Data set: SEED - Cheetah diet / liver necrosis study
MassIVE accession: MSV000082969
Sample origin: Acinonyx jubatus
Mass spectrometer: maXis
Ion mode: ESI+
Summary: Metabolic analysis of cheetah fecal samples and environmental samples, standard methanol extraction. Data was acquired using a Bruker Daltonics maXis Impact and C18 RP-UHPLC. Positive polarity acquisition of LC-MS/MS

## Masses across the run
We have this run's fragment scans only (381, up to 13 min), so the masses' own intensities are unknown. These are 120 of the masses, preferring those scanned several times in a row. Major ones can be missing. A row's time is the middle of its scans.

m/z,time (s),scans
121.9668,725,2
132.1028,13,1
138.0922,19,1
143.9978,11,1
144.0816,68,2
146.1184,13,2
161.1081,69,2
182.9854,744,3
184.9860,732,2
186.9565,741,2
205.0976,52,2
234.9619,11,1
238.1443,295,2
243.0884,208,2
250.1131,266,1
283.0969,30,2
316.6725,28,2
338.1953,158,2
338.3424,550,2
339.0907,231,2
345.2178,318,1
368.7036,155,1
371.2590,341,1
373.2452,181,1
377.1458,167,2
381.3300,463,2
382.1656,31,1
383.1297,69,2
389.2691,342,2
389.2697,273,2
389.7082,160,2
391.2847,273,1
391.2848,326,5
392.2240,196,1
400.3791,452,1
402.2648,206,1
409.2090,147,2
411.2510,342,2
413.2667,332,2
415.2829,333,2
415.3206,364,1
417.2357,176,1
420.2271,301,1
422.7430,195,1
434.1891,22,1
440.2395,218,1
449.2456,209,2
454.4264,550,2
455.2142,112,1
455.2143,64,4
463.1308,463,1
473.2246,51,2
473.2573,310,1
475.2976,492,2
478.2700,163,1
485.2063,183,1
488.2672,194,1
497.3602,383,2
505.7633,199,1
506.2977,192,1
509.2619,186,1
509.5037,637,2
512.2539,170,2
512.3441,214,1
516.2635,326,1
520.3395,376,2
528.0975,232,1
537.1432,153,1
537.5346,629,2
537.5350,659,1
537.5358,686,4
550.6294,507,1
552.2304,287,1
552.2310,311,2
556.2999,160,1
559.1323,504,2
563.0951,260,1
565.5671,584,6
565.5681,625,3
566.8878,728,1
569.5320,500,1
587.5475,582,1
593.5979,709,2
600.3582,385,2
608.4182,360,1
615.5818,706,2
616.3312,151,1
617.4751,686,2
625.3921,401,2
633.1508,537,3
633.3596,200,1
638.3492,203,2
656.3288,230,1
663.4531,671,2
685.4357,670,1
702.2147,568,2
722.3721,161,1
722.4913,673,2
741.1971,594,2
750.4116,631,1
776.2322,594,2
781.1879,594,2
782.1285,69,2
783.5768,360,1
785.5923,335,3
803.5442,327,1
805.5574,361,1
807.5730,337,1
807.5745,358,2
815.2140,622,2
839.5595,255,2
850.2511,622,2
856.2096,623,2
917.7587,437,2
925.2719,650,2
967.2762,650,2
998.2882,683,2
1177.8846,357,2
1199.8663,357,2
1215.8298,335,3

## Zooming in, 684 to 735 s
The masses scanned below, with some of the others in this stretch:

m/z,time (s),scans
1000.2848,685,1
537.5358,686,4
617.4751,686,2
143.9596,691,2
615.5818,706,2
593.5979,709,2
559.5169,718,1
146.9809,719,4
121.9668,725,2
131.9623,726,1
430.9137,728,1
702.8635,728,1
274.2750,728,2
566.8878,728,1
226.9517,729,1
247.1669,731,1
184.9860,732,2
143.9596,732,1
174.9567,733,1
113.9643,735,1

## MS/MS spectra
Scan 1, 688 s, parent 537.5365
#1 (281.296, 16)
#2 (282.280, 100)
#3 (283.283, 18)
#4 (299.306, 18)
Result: [M+H]+ of C34H68N2O2; a weak lead is N-[2-(hexadecanoylamino)ethyl]hexadecanamide, CCCCCCCCCCCCCCCC(=O)NCCNC(=O)CCCCCCCCCCCCCCC or something close to it. Likely class: Fatty Acyls.
Peaks: 281.296: C18H37N2+ | 282.280: C18H36NO+ | 299.306: C18H39N2O+

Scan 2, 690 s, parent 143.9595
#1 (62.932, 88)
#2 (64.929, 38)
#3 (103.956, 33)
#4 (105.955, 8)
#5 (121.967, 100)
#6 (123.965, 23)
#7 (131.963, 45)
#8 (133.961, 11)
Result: Reads as inorganic or metal-containing ion.

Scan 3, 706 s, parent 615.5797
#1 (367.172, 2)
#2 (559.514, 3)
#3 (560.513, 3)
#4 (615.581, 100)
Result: Reads as inorganic or metal-containing ion. This scan alone may not settle the call.

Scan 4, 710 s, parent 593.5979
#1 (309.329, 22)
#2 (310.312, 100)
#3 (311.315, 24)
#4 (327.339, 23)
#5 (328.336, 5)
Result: Likely CCCCCCCCCCCCCCCCCC(=O)NCCNC(=O)CCCCCCCCCCCCCCCCC or a close isomer (C38H76N2O2, [M+H]+). Likely class: Fatty Acyls.
Peaks: 309.329: C20H41N2+ | 310.312: C20H40NO+ | 327.339: C20H43N2O+

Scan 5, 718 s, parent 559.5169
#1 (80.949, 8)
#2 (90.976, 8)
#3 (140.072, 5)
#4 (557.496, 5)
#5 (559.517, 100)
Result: Reads as inorganic or metal-containing ion. This scan alone may not settle the call.

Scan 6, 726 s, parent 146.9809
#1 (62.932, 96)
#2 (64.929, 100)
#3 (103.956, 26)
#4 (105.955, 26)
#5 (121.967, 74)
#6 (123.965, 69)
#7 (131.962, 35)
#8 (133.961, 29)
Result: Reads as inorganic or metal-containing ion.

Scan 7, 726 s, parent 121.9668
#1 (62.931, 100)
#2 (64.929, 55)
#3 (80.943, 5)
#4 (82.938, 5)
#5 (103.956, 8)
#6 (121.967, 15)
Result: Reads as inorganic or metal-containing ion.

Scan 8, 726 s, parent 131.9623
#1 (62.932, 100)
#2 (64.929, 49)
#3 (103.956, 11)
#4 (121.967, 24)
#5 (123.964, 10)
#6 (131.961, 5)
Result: Reads as inorganic or metal-containing ion.

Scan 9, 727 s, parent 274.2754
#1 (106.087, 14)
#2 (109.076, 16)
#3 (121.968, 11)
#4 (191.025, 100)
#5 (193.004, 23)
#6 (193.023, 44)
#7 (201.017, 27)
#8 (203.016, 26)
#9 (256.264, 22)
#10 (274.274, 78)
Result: Tentative composition C16H36NO2+. Much of the strong signal is not assigned to this ion.

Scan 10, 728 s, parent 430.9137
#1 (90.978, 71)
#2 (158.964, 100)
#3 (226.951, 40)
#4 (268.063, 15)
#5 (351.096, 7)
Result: Reads as salt cluster ion.

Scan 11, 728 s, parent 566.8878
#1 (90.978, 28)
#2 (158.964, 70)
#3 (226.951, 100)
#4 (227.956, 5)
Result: Reads as salt cluster ion.

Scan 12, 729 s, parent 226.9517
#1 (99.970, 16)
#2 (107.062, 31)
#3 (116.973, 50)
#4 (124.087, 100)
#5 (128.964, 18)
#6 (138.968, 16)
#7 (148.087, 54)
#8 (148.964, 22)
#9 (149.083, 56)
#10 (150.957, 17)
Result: Reads as salt cluster ion. This scan alone may not settle the call.

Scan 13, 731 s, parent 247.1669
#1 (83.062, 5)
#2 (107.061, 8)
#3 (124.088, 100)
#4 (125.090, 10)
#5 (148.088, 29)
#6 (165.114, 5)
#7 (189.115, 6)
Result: Tentative composition C12H19N6+.
Peaks: 107.061: C6H7N2+ | 124.088: C6H10N3+ | 148.088: C8H10N3+ loss of C4H9N3 | 165.114: C8H13N4+ loss of C4H6N2 | 189.115: C10H13N4+ loss of C2H6N2

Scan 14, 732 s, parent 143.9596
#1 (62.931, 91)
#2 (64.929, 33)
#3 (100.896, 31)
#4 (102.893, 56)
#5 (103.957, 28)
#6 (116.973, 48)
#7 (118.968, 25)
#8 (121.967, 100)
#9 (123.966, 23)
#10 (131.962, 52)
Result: Reads as inorganic or metal-containing ion.

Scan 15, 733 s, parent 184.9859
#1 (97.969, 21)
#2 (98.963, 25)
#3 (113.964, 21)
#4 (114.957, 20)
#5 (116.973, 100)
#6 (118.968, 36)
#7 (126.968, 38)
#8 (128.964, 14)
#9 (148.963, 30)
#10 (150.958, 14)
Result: Reads as inorganic or metal-containing ion.

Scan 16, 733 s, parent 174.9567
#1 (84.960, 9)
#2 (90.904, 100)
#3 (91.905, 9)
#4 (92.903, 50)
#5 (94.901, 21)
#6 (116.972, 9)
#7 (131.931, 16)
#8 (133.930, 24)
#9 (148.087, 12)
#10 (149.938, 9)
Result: Reads as inorganic or metal-containing ion.

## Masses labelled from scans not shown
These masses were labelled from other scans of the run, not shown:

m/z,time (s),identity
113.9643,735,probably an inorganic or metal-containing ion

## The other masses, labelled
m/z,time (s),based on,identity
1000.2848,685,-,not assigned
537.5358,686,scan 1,"tentatively N-[2-(hexadecanoylamino)ethyl]hexadecanamide or an isomer, C34H68N2O2 [M+H]+, usually a lab contaminant"
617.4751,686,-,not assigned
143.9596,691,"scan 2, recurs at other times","probably an inorganic or metal-containing ion (perhaps background, or a peak's tail)"
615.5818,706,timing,"probably [M+Na]+ of the molecule that gives 593.5979 (C38H76N2O2), usually a lab contaminant"
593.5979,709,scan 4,"likely CCCCCCCCCCCCCCCCCC(=O)NCCNC(=O)CCCCCCCCCCCCCCCCC or an isomer, C38H76N2O2 [M+H]+, usually a lab contaminant"
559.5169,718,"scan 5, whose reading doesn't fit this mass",not assigned
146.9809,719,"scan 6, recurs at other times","probably an inorganic or metal-containing ion (perhaps background, or a peak's tail)"
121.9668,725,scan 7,probably an inorganic or metal-containing ion
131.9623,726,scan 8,probably an inorganic or metal-containing ion
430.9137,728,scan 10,probably a salt cluster ion
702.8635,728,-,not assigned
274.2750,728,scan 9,tentatively C16H36NO2+ (the spectrum may be mixed)
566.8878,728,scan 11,probably a salt cluster ion
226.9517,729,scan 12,probably a salt cluster ion
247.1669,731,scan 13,tentatively C12H19N6+
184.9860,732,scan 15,probably an inorganic or metal-containing ion
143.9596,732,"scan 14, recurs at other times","probably an inorganic or metal-containing ion (perhaps background, or a peak's tail)"
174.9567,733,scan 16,probably an inorganic or metal-containing ion

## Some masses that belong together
- At 709 s, 2 masses probably come from one molecule, likely CCCCCCCCCCCCCCCCCC(=O)NCCNC(=O)CCCCCCCCCCCCCCCCC or an isomer (C38H76N2O2), usually a lab contaminant: 593.5979 [M+H]+ and 615.5818 [M+Na]+.